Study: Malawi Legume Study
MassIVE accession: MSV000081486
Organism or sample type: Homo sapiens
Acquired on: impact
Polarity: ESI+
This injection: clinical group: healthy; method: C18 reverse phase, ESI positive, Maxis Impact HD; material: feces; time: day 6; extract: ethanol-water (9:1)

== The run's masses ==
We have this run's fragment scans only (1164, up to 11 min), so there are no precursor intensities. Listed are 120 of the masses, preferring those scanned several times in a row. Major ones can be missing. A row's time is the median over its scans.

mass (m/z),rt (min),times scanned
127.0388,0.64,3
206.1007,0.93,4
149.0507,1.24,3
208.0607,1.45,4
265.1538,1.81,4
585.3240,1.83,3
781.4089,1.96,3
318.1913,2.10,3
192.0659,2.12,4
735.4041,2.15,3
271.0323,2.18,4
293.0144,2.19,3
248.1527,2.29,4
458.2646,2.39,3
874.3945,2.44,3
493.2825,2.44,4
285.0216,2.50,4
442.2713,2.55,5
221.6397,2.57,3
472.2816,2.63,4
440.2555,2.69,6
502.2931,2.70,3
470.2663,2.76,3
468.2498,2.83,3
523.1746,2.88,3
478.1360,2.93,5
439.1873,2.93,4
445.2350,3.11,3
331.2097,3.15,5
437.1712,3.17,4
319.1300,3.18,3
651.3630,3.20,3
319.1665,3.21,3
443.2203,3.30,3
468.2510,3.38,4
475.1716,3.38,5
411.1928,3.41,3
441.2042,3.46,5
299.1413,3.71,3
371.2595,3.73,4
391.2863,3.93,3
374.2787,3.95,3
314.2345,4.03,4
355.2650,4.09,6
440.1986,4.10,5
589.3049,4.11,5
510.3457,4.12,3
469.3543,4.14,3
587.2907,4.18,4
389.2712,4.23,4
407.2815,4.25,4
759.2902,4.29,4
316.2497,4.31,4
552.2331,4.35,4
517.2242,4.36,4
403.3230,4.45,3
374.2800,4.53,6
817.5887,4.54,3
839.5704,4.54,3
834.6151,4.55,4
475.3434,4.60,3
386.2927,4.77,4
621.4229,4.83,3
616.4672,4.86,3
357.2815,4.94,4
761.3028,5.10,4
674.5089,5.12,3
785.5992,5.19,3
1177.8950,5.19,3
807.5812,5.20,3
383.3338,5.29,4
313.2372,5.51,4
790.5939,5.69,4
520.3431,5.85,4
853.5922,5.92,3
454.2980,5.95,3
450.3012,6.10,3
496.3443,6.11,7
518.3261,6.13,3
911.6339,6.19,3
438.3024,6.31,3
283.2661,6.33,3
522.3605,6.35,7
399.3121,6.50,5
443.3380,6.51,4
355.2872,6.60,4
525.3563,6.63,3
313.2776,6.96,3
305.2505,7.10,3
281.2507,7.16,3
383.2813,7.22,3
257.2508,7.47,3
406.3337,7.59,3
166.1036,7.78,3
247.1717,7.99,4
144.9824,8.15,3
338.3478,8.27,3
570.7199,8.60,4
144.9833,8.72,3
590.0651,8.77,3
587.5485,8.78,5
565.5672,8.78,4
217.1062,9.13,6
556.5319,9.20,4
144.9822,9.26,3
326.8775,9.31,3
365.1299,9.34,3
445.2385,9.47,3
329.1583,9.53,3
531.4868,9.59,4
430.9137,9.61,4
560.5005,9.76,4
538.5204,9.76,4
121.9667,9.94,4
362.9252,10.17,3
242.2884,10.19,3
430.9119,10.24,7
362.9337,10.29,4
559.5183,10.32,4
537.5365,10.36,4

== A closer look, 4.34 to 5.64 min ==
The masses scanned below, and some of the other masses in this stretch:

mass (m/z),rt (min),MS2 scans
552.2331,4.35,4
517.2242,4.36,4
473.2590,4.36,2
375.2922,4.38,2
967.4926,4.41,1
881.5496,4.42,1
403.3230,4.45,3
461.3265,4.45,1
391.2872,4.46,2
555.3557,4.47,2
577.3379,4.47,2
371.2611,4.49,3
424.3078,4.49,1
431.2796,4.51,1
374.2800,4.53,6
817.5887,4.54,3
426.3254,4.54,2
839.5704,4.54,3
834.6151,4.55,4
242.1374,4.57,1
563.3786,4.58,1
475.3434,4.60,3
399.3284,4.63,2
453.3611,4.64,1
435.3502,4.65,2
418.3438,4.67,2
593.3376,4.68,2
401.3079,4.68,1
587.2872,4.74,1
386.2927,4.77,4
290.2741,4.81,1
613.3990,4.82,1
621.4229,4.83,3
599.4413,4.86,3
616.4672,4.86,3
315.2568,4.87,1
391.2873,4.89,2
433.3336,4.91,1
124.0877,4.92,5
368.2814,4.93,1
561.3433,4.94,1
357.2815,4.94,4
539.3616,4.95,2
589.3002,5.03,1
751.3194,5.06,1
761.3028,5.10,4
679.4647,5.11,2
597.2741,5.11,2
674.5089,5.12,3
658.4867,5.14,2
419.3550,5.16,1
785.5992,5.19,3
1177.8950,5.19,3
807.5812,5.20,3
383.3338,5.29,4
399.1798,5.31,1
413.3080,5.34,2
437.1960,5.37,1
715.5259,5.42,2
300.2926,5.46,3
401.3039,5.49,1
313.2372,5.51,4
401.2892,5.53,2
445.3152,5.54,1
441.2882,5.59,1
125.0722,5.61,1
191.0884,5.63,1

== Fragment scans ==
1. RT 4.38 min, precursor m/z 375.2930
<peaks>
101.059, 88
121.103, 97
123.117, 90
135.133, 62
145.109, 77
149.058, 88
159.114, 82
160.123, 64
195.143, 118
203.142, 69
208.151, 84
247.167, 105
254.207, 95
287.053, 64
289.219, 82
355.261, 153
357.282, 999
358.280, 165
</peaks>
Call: The ion is C24H39O3+. This scan alone may not settle the call.
Peak formulas, by exact mass: 357.282: C24H37O2+; 203.142: C14H19O+; 123.117: C9H15+; 101.059: C5H9O2+

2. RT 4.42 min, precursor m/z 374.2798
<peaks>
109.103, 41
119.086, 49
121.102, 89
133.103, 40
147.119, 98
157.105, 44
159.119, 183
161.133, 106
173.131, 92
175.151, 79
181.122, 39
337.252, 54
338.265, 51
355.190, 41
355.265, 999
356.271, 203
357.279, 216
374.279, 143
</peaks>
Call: By mass alone: 161.133 C12H17+, 121.102 C9H13+.

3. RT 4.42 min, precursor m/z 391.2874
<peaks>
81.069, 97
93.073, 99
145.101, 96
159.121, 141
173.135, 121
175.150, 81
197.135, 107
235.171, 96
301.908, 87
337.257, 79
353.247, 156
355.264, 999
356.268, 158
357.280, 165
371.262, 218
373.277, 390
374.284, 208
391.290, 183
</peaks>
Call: Tentative composition C24H39O4+.
Peak formulas, by exact mass: 373.277: C24H37O3+; 355.264: C24H35O2+; 235.171: C15H23O2+; 145.101: C11H13+; 81.069: C6H9+

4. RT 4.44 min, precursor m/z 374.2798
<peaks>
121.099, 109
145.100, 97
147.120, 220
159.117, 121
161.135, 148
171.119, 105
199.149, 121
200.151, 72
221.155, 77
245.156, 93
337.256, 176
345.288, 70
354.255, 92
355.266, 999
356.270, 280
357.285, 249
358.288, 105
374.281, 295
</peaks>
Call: By mass alone: 159.117 C12H15+. Candidate ion formulas, none certain: C20H41NO3P+ 0.10.

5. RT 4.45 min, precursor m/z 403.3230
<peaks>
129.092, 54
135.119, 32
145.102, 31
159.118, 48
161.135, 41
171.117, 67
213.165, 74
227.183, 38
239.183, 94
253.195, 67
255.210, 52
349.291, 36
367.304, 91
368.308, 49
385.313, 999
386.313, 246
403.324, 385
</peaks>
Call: Tentatively CC(CCC(O)CCO)C1CCC2C3C(O)CC4CC(O)CCC4(C)C3CC(O)C12C or a related isomer (C26H46O5, [M+H-2H2O]+).
Peak formulas, by exact mass: 403.324: C26H43O3+ (precursor); 385.313: C26H41O2+; 255.210: C19H27+; 213.165: C16H21+; 171.117: C13H15+; 159.118: C12H15+; 129.092: C7H13O2+

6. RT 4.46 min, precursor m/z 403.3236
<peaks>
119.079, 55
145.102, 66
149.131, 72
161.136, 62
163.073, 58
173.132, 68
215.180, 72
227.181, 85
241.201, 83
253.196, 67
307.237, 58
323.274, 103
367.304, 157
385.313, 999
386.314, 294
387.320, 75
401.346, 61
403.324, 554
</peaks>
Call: The ion is C26H43O3+. This scan alone may not settle the call.
Peak formulas, by exact mass: 403.324: C26H43O3+ (precursor); 385.313: C26H41O2+; 323.274: C24H35+; 227.181: C17H23+; 215.180: C16H23+; 173.132: C13H17+; 145.102: C11H13+

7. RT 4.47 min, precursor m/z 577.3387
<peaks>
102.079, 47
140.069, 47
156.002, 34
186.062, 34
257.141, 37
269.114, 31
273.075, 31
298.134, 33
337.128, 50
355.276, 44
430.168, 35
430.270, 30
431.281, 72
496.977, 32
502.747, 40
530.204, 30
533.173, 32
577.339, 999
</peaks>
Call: The ion is C30H50NaO9+. Another ion of the same compound would help confirm this.

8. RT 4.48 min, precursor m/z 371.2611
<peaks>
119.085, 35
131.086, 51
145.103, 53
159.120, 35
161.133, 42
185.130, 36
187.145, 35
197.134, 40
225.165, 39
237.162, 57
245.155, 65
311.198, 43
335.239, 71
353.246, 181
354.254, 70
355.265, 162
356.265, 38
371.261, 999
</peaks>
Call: Tentative composition C24H35O3+.

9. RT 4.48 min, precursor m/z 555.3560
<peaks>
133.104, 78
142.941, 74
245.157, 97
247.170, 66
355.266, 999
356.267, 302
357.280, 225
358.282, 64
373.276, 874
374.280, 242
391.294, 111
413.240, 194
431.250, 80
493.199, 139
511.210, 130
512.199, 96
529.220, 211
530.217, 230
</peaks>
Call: Ion C30H51O9+, likely [M+H]+ of C30H50O9; structure open.

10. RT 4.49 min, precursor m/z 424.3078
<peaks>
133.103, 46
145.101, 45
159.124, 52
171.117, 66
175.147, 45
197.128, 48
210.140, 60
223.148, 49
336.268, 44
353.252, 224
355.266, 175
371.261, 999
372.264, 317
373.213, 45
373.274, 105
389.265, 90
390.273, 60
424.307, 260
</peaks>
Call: Tentatively 3-alpha-7-beta-12-keto, CC(CCC(=O)O)C1CCC2C3C(O)CC4CC(O)CCC4(C)C3CC(=O)C12C or a related isomer (C24H38O5, [M+NH4]+). Class: Steroids and steroid derivatives.
Peak formulas, by exact mass: 424.307: C24H42NO5+ (precursor); 371.261: C24H35O3+; 223.148: C17H19+; 175.147: C13H19+; 171.117: C13H15+; 145.101: C11H13+
Structure candidates for C24H38O5 [M+NH4]+, most likely first: 0.26 3-alpha-7-beta-12-keto, CC(CCC(=O)O)C1CCC2C3C(O)CC4CC(O)CCC4(C)C3CC(=O)C12C; 0.09 7-Ketodeoxycholic acid, CC(CCC(=O)O)C1CCC2C3C(=O)CC4CC(O)CCC4(C)C3CC(O)C12C; 0.04 CC(CCC(=O)O)C1CCC2C(CC=O)C(C3(C)CCC(O)CC3=O)CCC12C; 0.61 other

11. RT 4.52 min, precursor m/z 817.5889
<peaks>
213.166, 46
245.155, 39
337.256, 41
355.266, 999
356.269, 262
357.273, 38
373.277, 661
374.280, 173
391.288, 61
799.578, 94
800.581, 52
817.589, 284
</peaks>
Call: The ion is C48H81O10+.

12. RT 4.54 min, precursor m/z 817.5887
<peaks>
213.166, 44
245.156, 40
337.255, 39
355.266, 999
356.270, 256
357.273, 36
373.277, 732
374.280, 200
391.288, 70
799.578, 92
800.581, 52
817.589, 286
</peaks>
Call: The ion is C48H81O10+.

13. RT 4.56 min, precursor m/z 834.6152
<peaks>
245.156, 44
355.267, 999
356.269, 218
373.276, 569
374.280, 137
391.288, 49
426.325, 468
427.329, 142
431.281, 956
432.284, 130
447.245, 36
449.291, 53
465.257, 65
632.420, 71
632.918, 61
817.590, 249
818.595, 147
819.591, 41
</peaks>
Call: The ion is C48H84NO10+. Class: Steroids and steroid derivatives.
Peak formulas, by exact mass: 632.420: C36H58NO8+; 449.291: C26H41O6+; 431.281: C26H39O5+; 426.325: C24H44NO5+; 373.276: C24H37O3+; 245.156: C16H21O2+

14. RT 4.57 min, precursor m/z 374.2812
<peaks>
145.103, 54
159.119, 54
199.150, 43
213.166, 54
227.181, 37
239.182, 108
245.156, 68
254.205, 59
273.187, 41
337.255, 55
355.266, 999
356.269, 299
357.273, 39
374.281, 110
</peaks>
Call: Candidate ion formulas, none certain: C20H41NO3P+ 0.15.

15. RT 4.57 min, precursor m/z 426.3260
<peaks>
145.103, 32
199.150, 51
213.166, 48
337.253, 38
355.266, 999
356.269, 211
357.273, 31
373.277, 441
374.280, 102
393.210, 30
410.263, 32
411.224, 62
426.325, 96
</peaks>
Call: [M+NH4]+ of C24H40O5; probably cholic acid, CC(CCC(=O)O)C1CCC2C3C(O)CC4CC(O)CCC4(C)C3CC(O)C12C or a near isomer.
Peak formulas, by exact mass: 426.325: C24H44NO5+ (precursor); 373.277: C24H37O3+; 355.266: C24H35O2+
Structure candidates for C24H40O5 [M+NH4]+, most likely first: 0.30 cholic acid, CC(CCC(=O)O)C1CCC2C3C(O)CC4CC(O)CCC4(C)C3CC(O)C12C; 0.09 avicholic acid, CC(CCC(=O)O)C1C(O)CC2C3C(O)CC4CC(O)CCC4(C)C3CCC21C; 0.08 1,3,12-Trihydroxycholan-24-oic acid, CC(CCC(=O)O)C1CCC2C3CCC4CC(O)CC(O)C4(C)C3CC(O)C12C; 0.06 Cygnocholic acid, CC(CCC(=O)O)C1CC(O)C2C3C(O)CC4CC(O)CCC4(C)C3CCC12C; 0.06 1beta,3alpha,7alpha-Trihydroxy-5beta-cholan-24-oic Acid, CC(CCC(=O)O)C1CCC2C3C(O)CC4CC(O)CC(O)C4(C)C3CCC12C; 0.41 other

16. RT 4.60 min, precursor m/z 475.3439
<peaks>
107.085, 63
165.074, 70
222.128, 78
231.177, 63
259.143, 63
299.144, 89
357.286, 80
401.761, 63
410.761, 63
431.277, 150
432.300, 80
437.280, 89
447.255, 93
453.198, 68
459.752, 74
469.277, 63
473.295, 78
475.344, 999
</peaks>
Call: Tentative composition C29H47O5+. This scan alone may not settle the call.

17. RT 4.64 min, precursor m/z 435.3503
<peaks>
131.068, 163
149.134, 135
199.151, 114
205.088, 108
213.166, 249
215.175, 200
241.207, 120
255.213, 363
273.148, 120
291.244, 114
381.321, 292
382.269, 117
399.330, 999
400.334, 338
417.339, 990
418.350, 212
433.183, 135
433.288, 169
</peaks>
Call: The ion is C27H47O4+. This scan alone may not settle the call.

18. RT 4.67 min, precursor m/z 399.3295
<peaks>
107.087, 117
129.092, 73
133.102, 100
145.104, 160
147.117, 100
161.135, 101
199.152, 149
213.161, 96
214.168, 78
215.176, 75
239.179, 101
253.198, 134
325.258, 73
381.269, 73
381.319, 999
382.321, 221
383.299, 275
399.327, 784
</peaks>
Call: The ion is C27H43O2+. This scan alone may not settle the call.

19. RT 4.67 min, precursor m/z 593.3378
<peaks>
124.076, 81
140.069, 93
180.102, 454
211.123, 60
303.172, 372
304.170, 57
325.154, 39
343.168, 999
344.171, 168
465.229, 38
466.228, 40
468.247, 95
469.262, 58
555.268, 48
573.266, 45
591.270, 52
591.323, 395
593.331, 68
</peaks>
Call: [M+H]+ of C33H44N4O6; best candidate, uncertain: Urobilinogen, CCC1=C(C)C(Cc2[nH]c(Cc3[nH]c(CC4NC(=O)C(C)=C4CC)c(C)c3CCC(=O)O)c(CCC(=O)O)c2C)NC1=O.
Peak formulas, by exact mass: 593.331: C33H45N4O6+ (precursor); 468.247: C26H34N3O5+; 304.170: C21H22NO+; 303.172: C17H23N2O3+; 211.123: C14H15N2+; 180.102: C10H14NO2+; 124.076: C7H10NO+
Structure candidates for C33H44N4O6 [M+H]+, most likely first: 0.59 Urobilinogen, CCC1=C(C)C(Cc2[nH]c(Cc3[nH]c(CC4NC(=O)C(C)=C4CC)c(C)c3CCC(=O)O)c(CCC(=O)O)c2C)NC1=O; 0.05 CCC1=C(C)C(Cc2[nH]c(Cc3[nH]c(CC4NC(=O)C(CC)=C4C)c(C)c3CCC(=O)O)c(CCC(=O)O)c2C)NC1=O; 0.36 other

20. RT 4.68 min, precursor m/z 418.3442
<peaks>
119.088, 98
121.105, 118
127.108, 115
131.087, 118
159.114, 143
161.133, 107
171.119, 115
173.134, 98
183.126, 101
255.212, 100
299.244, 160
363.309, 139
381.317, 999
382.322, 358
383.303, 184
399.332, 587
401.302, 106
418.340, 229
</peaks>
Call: By mass alone: 161.133 C12H17+.

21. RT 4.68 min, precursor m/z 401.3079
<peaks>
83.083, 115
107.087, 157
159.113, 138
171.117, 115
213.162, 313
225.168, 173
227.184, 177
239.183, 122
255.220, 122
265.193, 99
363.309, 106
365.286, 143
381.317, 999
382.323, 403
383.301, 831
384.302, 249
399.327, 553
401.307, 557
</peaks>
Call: Tentative composition C26H41O3+. This scan alone may not settle the call. Some main peaks are unassigned, so the spectrum may be mixed.

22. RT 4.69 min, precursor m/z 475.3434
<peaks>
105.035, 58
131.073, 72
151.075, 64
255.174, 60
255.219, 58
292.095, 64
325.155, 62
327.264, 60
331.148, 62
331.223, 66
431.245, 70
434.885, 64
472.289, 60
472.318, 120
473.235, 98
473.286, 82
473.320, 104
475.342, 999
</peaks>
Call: Tentative composition C29H47O5+. This scan alone may not settle the call.

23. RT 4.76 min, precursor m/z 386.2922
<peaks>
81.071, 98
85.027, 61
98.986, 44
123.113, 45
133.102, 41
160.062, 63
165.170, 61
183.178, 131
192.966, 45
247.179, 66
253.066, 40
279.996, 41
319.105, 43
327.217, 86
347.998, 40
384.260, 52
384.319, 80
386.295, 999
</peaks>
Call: Precursor loses C3H9N to 327.217. By mass alone: 133.102 C10H13+, 81.071 C6H9+.

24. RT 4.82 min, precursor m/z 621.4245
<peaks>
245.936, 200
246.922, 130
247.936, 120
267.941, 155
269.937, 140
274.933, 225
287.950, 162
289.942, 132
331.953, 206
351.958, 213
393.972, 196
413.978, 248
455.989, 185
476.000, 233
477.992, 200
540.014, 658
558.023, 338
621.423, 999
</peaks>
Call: Tentative composition C30H62NaO11+. Another ion of the same compound would help confirm this. Some main peaks are unassigned, so the spectrum may be mixed.

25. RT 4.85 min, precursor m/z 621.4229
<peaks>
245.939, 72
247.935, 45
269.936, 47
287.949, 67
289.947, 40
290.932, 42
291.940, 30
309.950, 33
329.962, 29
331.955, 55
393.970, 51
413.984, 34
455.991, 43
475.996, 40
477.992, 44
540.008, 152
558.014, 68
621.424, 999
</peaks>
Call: The ion is C30H62NaO11+. Another ion of the same compound would help confirm this.

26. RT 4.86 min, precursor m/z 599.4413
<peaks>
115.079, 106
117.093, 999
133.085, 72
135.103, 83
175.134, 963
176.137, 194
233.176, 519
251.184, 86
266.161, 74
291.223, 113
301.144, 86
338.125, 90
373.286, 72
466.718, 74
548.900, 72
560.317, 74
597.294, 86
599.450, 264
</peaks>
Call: The ion is C30H63O11+. This scan alone may not settle the call.
Peak formulas, by exact mass: 251.184: C12H27O5+; 233.176: C12H25O4+; 175.134: C9H19O3+; 133.085: C6H13O3+

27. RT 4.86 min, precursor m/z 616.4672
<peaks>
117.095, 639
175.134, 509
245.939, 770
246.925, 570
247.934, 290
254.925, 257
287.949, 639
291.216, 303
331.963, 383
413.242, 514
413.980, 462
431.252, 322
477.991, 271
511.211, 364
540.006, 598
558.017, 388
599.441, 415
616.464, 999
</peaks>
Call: Tentative composition C30H66NO11+. This scan alone may not settle the call. Some main peaks are unassigned, so the spectrum may be mixed.

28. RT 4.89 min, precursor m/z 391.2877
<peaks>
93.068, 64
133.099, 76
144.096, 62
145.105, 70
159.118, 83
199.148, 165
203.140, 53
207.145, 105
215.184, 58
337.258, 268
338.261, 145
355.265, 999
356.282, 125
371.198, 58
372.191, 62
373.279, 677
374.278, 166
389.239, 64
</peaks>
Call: The ion is C24H39O4+. This scan alone may not settle the call.

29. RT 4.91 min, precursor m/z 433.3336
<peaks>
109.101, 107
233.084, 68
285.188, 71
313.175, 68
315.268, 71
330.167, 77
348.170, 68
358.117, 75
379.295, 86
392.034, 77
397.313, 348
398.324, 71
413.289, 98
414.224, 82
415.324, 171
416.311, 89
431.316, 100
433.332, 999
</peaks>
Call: Precursor loses H2O to 415.324, 2 H2O to 397.313. By mass alone: 109.101 C8H13+.

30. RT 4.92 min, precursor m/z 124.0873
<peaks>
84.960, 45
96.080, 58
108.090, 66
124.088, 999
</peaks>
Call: Tentative composition C6H10N3+. This scan alone may not settle the call.

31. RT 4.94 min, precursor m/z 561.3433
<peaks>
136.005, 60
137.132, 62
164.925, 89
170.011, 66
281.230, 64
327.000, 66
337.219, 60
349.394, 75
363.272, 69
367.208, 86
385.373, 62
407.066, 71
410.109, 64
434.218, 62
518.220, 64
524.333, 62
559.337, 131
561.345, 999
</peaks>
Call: Tentative composition C30H50NaO8+. Another ion of the same compound would help confirm this.

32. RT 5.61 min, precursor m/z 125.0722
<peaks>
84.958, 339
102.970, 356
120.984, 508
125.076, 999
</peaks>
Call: Tentative composition C6H9N2O+. This scan alone may not settle the call.

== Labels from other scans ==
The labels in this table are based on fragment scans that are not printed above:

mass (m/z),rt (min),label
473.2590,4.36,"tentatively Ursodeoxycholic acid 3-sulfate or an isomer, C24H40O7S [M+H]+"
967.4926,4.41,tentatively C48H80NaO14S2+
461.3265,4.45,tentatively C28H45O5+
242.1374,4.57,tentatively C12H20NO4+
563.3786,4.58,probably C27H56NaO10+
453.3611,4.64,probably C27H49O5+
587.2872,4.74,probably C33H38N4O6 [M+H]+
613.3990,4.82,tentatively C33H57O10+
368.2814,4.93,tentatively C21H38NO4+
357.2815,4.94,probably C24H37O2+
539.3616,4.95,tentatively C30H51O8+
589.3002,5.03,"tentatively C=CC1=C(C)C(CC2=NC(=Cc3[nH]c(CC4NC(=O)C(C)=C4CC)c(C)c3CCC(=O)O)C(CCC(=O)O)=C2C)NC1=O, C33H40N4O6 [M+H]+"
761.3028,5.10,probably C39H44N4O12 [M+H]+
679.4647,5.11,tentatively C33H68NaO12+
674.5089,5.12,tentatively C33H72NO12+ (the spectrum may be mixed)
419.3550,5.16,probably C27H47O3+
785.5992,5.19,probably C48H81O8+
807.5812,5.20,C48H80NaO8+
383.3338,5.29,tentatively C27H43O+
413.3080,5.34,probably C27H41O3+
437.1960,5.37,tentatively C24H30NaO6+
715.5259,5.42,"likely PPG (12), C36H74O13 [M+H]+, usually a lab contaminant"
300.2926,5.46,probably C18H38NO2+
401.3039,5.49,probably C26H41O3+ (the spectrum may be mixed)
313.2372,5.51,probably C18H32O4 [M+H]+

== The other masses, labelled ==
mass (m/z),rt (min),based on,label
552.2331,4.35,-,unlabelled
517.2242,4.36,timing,probably [M+2Na-H]+ of the molecule that gives 473.2590 (tentatively Ursodeoxycholic acid 3-sulfate or an isomer)
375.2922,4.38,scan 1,probably C24H39O3+
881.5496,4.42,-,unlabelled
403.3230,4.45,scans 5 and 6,"tentatively CC(CCC(O)CCO)C1CCC2C3C(O)CC4CC(O)CCC4(C)C3CC(O)C12C or an isomer, C26H46O5 [M+H-2H2O]+"
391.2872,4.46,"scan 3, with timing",probably [M+H-H2O]+ of the molecule that gives 426.3254 (likely cholic acid or an isomer)
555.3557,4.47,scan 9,probably C30H50O9 [M+H]+
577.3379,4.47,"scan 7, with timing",probably [M+Na]+ of the molecule that gives 555.3557 (C30H50O9)
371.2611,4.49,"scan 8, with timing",probably [M+H-2H2O]+ of the molecule that gives 424.3078 (tentatively 3-alpha-7-beta-12-keto or an isomer)
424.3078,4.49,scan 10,"tentatively 3-alpha-7-beta-12-keto or an isomer, C24H38O5 [M+NH4]+"
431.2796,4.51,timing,probably [M+Na]+ of the molecule that gives 426.3254 (likely cholic acid or an isomer)
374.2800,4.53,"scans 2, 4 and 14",unlabelled
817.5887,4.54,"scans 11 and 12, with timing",probably [2M+H]+ of the molecule that gives 426.3254 (likely cholic acid or an isomer)
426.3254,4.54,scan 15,"likely cholic acid or an isomer, C24H40O5 [M+NH4]+"
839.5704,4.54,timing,probably [2M+Na]+ of the molecule that gives 426.3254 (likely cholic acid or an isomer)
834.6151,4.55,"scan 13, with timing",probably [2M+NH4]+ of the molecule that gives 426.3254 (likely cholic acid or an isomer)
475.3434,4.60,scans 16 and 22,tentatively C29H47O5+
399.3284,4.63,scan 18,probably C27H43O2+
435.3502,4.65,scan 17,probably C27H47O4+
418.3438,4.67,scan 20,unlabelled
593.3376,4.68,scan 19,"tentatively Urobilinogen, C33H44N4O6 [M+H]+"
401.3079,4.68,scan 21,tentatively C26H41O3+ (the spectrum may be mixed)
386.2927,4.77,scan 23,unlabelled
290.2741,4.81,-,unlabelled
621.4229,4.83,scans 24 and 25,tentatively C30H62NaO11+ (the spectrum may be mixed)
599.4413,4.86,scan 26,probably C30H63O11+
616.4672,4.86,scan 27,tentatively C30H66NO11+ (the spectrum may be mixed)
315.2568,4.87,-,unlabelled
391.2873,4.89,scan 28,probably C24H39O4+
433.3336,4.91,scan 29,unlabelled
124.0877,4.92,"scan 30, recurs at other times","tentatively C6H10N3+ (perhaps background, or a peak's tail)"
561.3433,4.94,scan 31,tentatively C30H50NaO8+
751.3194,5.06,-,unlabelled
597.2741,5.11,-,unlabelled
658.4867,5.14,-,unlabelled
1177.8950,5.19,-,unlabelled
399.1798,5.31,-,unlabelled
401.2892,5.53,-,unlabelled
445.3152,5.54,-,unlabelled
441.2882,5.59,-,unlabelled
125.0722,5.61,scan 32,tentatively C6H9N2O+
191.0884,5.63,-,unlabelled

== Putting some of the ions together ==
- At 4.36 min, 2 masses probably come from one molecule, tentatively Ursodeoxycholic acid 3-sulfate or an isomer (C24H40O7S): 473.2590 [M+H]+ and 517.2242 [M+2Na-H]+.
- At 4.47 min, 2 masses probably come from one molecule, C30H50O9: 555.3557 [M+H]+ and 577.3379 [M+Na]+.
- At 4.49 min, 2 masses probably come from one molecule, tentatively 3-alpha-7-beta-12-keto or an isomer (C24H38O5): 424.3078 [M+NH4]+ and 371.2611 [M+H-2H2O]+.
- At 4.54 min, 6 masses probably come from one molecule, likely cholic acid or an isomer (C24H40O5): 426.3254 [M+NH4]+, 431.2796 [M+Na]+, 391.2872 [M+H-H2O]+, 817.5887 [2M+H]+, 839.5704 [2M+Na]+ and 834.6151 [2M+NH4]+.